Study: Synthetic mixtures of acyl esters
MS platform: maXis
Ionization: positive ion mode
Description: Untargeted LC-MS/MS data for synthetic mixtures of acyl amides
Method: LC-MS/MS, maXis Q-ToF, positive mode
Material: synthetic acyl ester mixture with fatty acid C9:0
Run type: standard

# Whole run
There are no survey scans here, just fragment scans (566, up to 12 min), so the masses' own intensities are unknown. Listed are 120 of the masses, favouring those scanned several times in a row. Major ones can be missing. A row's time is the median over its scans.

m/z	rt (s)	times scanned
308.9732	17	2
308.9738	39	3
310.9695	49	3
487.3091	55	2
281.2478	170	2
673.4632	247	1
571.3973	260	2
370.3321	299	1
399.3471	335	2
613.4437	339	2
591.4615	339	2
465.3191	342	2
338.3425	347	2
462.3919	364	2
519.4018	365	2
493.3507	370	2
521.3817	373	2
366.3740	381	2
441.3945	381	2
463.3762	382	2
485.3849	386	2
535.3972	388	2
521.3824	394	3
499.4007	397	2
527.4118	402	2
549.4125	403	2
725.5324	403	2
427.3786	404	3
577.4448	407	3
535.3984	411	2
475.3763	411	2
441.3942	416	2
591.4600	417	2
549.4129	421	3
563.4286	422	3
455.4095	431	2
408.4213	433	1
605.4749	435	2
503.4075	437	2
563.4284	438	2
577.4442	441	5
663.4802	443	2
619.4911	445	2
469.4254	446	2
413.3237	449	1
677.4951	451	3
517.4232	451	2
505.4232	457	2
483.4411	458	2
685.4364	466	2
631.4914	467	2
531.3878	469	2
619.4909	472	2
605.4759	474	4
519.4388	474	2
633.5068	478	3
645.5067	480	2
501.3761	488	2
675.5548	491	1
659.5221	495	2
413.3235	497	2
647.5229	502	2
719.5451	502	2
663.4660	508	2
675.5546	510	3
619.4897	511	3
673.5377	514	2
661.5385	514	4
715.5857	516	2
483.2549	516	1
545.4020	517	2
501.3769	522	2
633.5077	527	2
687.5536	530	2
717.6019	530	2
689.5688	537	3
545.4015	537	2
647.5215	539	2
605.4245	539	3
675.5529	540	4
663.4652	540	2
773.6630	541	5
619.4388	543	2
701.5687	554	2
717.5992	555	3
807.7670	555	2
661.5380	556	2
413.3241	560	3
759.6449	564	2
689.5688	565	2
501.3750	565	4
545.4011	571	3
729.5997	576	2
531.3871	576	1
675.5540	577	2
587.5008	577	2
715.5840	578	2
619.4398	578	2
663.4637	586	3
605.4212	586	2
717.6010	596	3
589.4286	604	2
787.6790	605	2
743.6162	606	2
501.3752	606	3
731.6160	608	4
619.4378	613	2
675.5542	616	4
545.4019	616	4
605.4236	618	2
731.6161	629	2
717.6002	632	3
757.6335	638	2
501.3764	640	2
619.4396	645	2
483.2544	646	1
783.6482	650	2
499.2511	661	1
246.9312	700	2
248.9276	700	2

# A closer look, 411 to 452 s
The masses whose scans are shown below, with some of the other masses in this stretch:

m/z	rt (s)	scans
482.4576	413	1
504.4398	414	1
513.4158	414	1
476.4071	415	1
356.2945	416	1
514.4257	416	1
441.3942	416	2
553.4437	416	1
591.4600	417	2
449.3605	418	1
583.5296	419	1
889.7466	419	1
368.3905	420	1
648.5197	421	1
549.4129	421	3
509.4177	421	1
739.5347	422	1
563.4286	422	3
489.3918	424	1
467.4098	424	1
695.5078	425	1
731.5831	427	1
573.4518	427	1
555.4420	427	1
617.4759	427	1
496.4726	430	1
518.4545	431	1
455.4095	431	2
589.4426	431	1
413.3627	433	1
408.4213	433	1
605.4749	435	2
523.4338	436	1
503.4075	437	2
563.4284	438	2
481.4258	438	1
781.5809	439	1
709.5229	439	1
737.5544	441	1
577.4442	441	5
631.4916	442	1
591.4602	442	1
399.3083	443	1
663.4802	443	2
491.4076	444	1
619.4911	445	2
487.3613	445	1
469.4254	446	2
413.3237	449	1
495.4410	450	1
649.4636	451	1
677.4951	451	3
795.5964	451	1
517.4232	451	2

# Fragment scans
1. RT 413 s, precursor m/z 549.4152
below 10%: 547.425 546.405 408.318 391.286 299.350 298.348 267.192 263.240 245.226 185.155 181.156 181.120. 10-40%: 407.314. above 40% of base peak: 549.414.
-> Ion formula probably C33H57O6+.

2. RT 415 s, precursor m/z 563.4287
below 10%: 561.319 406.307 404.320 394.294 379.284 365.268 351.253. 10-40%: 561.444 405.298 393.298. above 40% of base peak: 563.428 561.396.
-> Ion formula probably C32H60NaO6+. A better scan would help confirm this.

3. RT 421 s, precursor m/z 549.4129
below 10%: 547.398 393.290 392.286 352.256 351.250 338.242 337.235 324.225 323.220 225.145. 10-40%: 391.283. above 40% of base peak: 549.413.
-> Ion formula probably C31H58NaO6+.
Peak assignments:
225.145: C11H22NaO3+
323.220: C17H32NaO4+
337.235: C18H34NaO4+
351.250: C19H36NaO4+ loss of C12H22O2
391.283: C22H40NaO4+ loss of C9H18O2
549.413: precursor

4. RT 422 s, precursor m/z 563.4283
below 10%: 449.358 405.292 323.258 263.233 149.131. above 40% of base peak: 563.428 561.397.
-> Ion formula probably C32H60NaO6+. A better scan would help confirm this.

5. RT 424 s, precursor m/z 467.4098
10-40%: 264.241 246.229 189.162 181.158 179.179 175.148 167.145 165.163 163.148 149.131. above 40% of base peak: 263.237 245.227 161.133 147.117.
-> Ion C29H55O4+, likely [M+H]+ of C29H54O4; structure open. Confidence 1.00.
Chance of each structure for C29H54O4 [M+H]+:
CCCCCCCCCCC(=O)OC(CC=CCCCCCCCC(=O)O)CCCCCC: 0.17
CCCCCCCCC=CCCCCCC(CC(=O)O)OC(=O)CCCCCCCCCC (in silico): 0.03
not listed: 0.80
Peak assignments:
147.117: C11H15+
161.133: C12H17+
163.148: C12H19+
165.163: C12H21+
175.148: C13H19+
179.179: C13H23+
181.158: C12H21O+
245.227: C18H29+
263.237: C18H31O+

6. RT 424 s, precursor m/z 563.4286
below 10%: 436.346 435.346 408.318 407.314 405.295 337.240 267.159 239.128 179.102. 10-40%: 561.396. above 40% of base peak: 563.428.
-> The ion is C32H60NaO6+. A better scan would help confirm this.

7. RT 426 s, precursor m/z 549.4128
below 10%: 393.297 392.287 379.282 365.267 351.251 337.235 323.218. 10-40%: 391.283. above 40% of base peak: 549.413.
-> Ion formula probably C31H58NaO6+.
Peak assignments:
323.218: C17H32NaO4+
337.235: C18H34NaO4+
351.251: C19H36NaO4+ loss of C12H22O2
365.267: C20H38NaO4+ loss of C11H20O2
379.282: C21H40NaO4+ loss of C10H18O2
391.283: C22H40NaO4+ loss of C9H18O2
393.297: C22H42NaO4+ loss of C9H16O2
549.413: precursor

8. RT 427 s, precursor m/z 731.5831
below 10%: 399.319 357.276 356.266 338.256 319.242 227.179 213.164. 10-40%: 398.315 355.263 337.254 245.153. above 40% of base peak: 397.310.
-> Ion formula probably C45H79O7+. Confidence 0.58.
Peak assignments:
213.164: C16H21+
227.179: C17H23+
245.153: C16H21O2+
319.242: C24H31+
355.263: C24H35O2+
397.310: C27H41O2+

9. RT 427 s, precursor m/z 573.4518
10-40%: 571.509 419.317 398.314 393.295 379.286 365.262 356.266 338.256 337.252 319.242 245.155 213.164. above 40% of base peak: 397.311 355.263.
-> The ion is C36H61O5+. Confidence 0.95.
Peak assignments:
213.164: C16H21+
355.263: C24H35O2+
397.311: C27H41O2+ loss of C9H20O3
419.317: C26H43O4+ loss of C10H18O

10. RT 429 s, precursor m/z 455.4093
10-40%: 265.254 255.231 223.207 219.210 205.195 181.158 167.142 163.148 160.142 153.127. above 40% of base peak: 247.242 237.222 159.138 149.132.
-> Ion C28H55O4+, likely [M+H]+ of C28H54O4; structure open. Confidence 0.99.
Chance of each structure for C28H54O4 [M+H]+:
9-nonanoyloxynonadecanoic acid, CCCCCCCCCCC(CCCCCCCC(=O)O)OC(=O)CCCCCCCC: 0.07
CCCCCCCCC(=O)OC(CCCCCCC)CCCCCCCCCCC(=O)O: 0.05
CCCCCCCCCCCCCCCCC(CC(=O)O)OC(=O)CCCCCCCC (in silico): 0.05
3-icosanoyloxyoctanoic acid, CCCCCCCCCCCCCCCCCCCC(=O)OC(CCCCC)CC(=O)O: 0.05
not listed: 0.78
Peak assignments:
149.132: C11H17+
153.127: C10H17O+
159.138: C9H19O2+
163.148: C12H19+
167.142: C11H19O+
181.158: C12H21O+
205.195: C15H25+
223.207: C15H27O+
237.222: C16H29O+
247.242: C18H31+
255.231: C16H31O2+

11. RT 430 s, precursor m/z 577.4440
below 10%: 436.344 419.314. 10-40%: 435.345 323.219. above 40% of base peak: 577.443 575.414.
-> Ion formula probably C33H62NaO6+.

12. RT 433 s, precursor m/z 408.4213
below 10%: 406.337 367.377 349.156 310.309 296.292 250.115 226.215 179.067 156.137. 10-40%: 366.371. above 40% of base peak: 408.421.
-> Ion formula probably C27H54NO+. A better scan would help confirm this.

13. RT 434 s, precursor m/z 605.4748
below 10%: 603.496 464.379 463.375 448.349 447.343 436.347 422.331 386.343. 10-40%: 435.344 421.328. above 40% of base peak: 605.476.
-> Ion formula probably C35H66NaO6+. A better scan would help confirm this. Confidence 0.66.
Peak assignments:
421.328: C24H46NaO4+ loss of C11H20O2
435.344: C25H48NaO4+ loss of C10H18O2
463.375: C27H52NaO4+ loss of C8H14O2
605.476: precursor

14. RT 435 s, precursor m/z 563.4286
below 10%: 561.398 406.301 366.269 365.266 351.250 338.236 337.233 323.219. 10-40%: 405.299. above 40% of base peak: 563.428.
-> Ion C32H60NaO6+, likely [M+Na]+ of C32H60O6; structure open.

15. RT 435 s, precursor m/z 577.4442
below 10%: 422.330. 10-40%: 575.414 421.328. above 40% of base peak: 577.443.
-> The ion is C33H62NaO6+. A better scan would help confirm this.

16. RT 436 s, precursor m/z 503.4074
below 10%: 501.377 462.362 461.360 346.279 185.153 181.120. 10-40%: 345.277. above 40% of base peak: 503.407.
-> Ion C30H56NaO4+, likely [M+Na]+ of C30H56O4; structure open. Confidence 0.84.
Chance of each structure for C30H56O4 [M+Na]+:
CCCCOC(=O)C(CC(C)C)C(C)CC1CCC(CC)(OC(=O)C(CC(C)C)C(C)C)CC1: 0.07
10-nonanoyloxyhenicos-11-enoic acid, CCCCCCCCCC=CC(CCCCCCCCC(=O)O)OC(=O)CCCCCCCC: 0.05
not listed: 0.88
Peak assignments:
181.120: C9H18NaO2+
185.153: C11H21O2+
345.277: C21H38NaO2+ loss of C9H18O2
461.360: C27H50NaO4+ loss of C3H6
503.407: precursor

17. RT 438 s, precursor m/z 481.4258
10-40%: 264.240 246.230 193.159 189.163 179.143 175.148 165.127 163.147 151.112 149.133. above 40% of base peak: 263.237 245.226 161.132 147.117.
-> Comes out with scan 16, and together they fit one molecule, C30H56O4, as [M+Na]+ there and [M+H]+ here. C30H56O4, [M+H]+, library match (level 2). SMILES CCCCCCCCCCCC(=O)OC(CC=CCCCCCCCC(=O)O)CCCCCC Branching and double-bond position are not determined by this spectrum.
Peak assignments:
147.117: C11H15+
149.133: C11H17+
151.112: C10H15O+
161.132: C12H17+
163.147: C12H19+
165.127: C11H17O+
175.148: C13H19+
179.143: C12H19O+
189.163: C14H21+
193.159: C13H21O+
245.226: C18H29+
263.237: C18H31O+

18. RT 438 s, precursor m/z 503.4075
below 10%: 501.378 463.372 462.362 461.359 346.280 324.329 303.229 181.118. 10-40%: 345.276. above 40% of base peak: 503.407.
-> Elutes with scan 17, and together they fit one molecule, C30H56O4, as [M+H]+ there and [M+Na]+ here. So this ion is probably C30H56NaO4+.
Chance of each structure for C30H56O4 [M+Na]+:
CCCCOC(=O)C(CC(C)C)C(C)CC1CCC(CC)(OC(=O)C(CC(C)C)C(C)C)CC1: 0.07
10-nonanoyloxyhenicos-11-enoic acid, CCCCCCCCCC=CC(CCCCCCCCC(=O)O)OC(=O)CCCCCCCC: 0.05
not listed: 0.88
Peak assignments:
303.229: C18H32NaO2+
345.276: C21H38NaO2+ loss of C9H18O2
461.359: C27H50NaO4+ loss of C3H6
503.407: precursor

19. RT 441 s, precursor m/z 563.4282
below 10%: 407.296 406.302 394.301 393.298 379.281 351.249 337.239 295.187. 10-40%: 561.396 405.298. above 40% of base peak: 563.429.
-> Ion C32H60NaO6+, likely [M+Na]+ of C32H60O6; structure open. Confidence 0.93.
Chance of each structure for C32H60O6 [M+Na]+:
CCCCCCCCC(=O)OCC(C)(COC(=O)CCCCCCCC)COC(=O)CCCCCCCC: 0.08
CC(C)CCCCCC(=O)OCC(C)(COC(=O)CCCCCC(C)C)COC(=O)CCCCCC(C)C: 0.04
not listed: 0.88
Peak assignments:
295.187: C15H28NaO4+
379.281: C21H40NaO4+ loss of C11H20O2
393.298: C22H42NaO4+ loss of C10H18O2
405.298: C23H42NaO4+ loss of C9H18O2
563.429: precursor

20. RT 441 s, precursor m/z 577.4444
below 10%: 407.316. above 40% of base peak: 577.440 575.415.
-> The ion is C33H62NaO6+. A better scan would help confirm this. Much of the strong signal is not assigned to this ion.

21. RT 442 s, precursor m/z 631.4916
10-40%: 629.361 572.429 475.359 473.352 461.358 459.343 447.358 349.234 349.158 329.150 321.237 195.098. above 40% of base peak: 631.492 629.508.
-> Ion formula probably C37H68NaO6+. Another ion of the same compound would help confirm this.

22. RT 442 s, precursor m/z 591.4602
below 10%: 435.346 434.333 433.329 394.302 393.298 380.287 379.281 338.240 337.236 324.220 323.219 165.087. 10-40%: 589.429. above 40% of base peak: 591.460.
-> Ion formula probably C34H64NaO6+. Confidence 0.55.
Chance of each structure for C34H64O6 [M+Na]+:
4,7-di(nonanoyloxy)heptyl nonanoate, CCCCCCCCC(=O)OCCCC(CCCOC(=O)CCCCCCCC)OC(=O)CCCCCCCC: 0.07
not listed: 0.93
Peak assignments:
323.219: C17H32NaO4+
337.236: C18H34NaO4+
379.281: C21H40NaO4+
393.298: C22H42NaO4+ loss of C12H22O2
433.329: C25H46NaO4+ loss of C9H18O2
591.460: precursor

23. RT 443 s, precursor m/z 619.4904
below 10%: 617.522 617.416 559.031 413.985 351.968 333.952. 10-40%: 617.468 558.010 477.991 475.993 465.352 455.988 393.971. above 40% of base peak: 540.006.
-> Ion formula probably C36H68NaO6+. Another ion of the same compound would help confirm this.

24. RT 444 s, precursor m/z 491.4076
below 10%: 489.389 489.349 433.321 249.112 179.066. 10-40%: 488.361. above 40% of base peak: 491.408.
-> The ion is C29H56NaO4+. Another ion of the same compound would help confirm this.

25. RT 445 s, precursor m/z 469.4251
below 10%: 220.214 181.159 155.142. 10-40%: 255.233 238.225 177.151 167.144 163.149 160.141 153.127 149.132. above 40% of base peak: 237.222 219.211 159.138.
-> Ion C29H57O4+, likely [M+H]+ of C29H56O4; structure open. Confidence 1.00.
Chance of each structure for C29H56O4 [M+H]+:
9-nonanoyloxyicosanoic acid, CCCCCCCCCCCC(CCCCCCCC(=O)O)OC(=O)CCCCCCCC: 0.05
CCCCCCCCCCCCCCCCCC(CC(=O)O)OC(=O)CCCCCCCC (in silico): 0.05
CCCCCCCCCCCCCCCCCCC(OC(=O)CCCCCCCC)C(=O)O (in silico): 0.04
not listed: 0.86
Peak assignments:
149.132: C11H17+
153.127: C10H17O+
159.138: C9H19O2+
163.149: C12H19+
181.159: C12H21O+
219.211: C16H27+
237.222: C16H29O+
255.233: C16H31O2+

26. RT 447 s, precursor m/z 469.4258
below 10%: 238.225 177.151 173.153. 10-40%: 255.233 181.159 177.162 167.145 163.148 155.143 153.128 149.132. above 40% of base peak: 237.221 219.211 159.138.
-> Ion C29H57O4+, likely [M+H]+ of C29H56O4; structure open. Confidence 0.99.
Chance of each structure for C29H56O4 [M+H]+:
9-nonanoyloxyicosanoic acid, CCCCCCCCCCCC(CCCCCCCC(=O)O)OC(=O)CCCCCCCC: 0.05
CCCCCCCCCCCCCCCCCC(CC(=O)O)OC(=O)CCCCCCCC (in silico): 0.05
CCCCCCCCCCCCCCCCCCC(OC(=O)CCCCCCCC)C(=O)O (in silico): 0.04
not listed: 0.86
Peak assignments:
149.132: C11H17+
153.128: C10H17O+
155.143: C10H19O+
159.138: C9H19O2+
163.148: C12H19+
173.153: C10H21O2+
181.159: C12H21O+
219.211: C16H27+
237.221: C16H29O+
255.233: C16H31O2+

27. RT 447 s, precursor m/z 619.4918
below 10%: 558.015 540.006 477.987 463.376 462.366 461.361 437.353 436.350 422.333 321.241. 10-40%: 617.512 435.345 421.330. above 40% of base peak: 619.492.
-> Ion formula probably C36H68NaO6+. Another ion of the same compound would help confirm this. Confidence 0.81.
Peak assignments:
321.241: C20H33O3+
435.345: C25H48NaO4+ loss of C11H20O2
461.361: C27H50NaO4+ loss of C9H18O2
463.376: C27H52NaO4+ loss of C9H16O2
619.492: precursor

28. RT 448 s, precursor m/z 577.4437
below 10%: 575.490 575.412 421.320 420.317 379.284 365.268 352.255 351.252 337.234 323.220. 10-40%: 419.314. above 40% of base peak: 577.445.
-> Ion C33H62NaO6+, likely [M+Na]+ of C33H62O6; structure open. Confidence 0.79.
Peak assignments:
323.220: C17H32NaO4+
337.234: C18H34NaO4+
351.252: C19H36NaO4+
365.268: C22H37O4+
379.284: C23H39O4+
419.314: C24H44NaO4+ loss of C9H18O2
577.445: precursor

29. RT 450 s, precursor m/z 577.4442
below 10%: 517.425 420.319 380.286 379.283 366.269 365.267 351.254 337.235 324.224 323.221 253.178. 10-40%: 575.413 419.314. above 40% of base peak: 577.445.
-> Ion C33H62NaO6+, likely [M+Na]+ of C33H62O6; structure open. Confidence 0.79.
Peak assignments:
253.178: C13H26NaO3+
323.221: C19H31O4+
337.235: C18H34NaO4+
365.267: C20H38NaO4+
379.283: C23H39O4+
419.314: C24H44NaO4+ loss of C9H18O2
517.425: C33H57O4+
577.445: precursor

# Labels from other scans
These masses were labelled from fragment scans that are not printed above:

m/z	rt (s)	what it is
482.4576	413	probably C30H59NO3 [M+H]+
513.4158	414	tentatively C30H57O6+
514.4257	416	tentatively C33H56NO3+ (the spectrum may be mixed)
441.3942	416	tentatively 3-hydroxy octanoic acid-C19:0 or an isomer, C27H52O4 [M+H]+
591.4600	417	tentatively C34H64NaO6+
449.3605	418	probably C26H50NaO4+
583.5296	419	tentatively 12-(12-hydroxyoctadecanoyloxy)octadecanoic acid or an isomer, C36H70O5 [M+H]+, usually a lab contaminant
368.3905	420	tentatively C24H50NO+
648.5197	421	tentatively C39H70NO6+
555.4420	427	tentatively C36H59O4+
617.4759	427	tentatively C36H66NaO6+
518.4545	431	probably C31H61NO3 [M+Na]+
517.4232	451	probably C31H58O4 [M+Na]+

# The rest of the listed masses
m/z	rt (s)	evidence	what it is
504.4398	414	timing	probably [M+Na]+ of the molecule that gives 482.4576 (C30H59NO3)
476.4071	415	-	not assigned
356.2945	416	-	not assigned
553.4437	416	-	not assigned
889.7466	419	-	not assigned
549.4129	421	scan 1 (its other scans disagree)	tentatively C33H57O6+
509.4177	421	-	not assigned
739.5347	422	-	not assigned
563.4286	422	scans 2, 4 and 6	tentatively C32H60NaO6+
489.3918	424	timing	probably [M+Na]+ of the molecule that gives 467.4098 (C29H54O4)
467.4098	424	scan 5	probably C29H54O4 [M+H]+
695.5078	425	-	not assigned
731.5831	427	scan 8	tentatively C45H79O7+
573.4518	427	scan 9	C36H61O5+
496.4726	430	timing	probably [M+H]+ of the molecule that gives 518.4545 (C31H61NO3)
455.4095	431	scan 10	probably C28H54O4 [M+H]+
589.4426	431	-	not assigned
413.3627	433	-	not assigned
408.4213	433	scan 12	tentatively C27H54NO+
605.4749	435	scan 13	tentatively C35H66NaO6+
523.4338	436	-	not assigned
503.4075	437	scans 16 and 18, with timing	probably [M+Na]+ of the molecule that gives 481.4258 (putatively CCCCCCCCCCCC(=O)OC(CC=CCCCCCCCC(=O)O)CCCCCC or an isomer)
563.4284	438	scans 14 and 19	probably C32H60O6 [M+Na]+
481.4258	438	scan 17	putatively CCCCCCCCCCCC(=O)OC(CC=CCCCCCCCC(=O)O)CCCCCC or an isomer, C30H56O4 [M+H]+
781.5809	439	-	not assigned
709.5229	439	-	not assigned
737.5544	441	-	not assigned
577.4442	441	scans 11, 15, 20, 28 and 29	probably C33H62O6 [M+Na]+
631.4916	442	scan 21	tentatively C37H68NaO6+
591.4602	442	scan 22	tentatively C34H64NaO6+
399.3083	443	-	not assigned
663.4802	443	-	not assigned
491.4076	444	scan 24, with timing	probably [M+Na]+ of the molecule that gives 469.4254 (C29H56O4)
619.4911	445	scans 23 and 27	tentatively C36H68NaO6+
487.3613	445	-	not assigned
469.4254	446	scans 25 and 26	probably C29H56O4 [M+H]+
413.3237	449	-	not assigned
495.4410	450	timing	probably [M+H]+ of the molecule that gives 517.4232 (C31H58O4)
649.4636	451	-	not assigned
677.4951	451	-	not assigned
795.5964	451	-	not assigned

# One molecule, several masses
- At 413 s, 2 masses probably come from one molecule, C30H59NO3: 482.4576 [M+H]+ and 504.4398 [M+Na]+.
- At 424 s, 2 masses probably come from one molecule, C29H54O4: 467.4098 [M+H]+ and 489.3918 [M+Na]+.
- At 431 s, 2 masses probably come from one molecule, C31H61NO3: 518.4545 [M+Na]+ and 496.4726 [M+H]+.
- At 438 s, 2 masses probably come from one molecule, putatively CCCCCCCCCCCC(=O)OC(CC=CCCCCCCCC(=O)O)CCCCCC or an isomer (C30H56O4): 481.4258 [M+H]+ and 503.4075 [M+Na]+.
- At 446 s, 2 masses probably come from one molecule, C29H56O4: 469.4254 [M+H]+ and 491.4076 [M+Na]+.
- At 451 s, 2 masses probably come from one molecule, C31H58O4: 517.4232 [M+Na]+ and 495.4410 [M+H]+.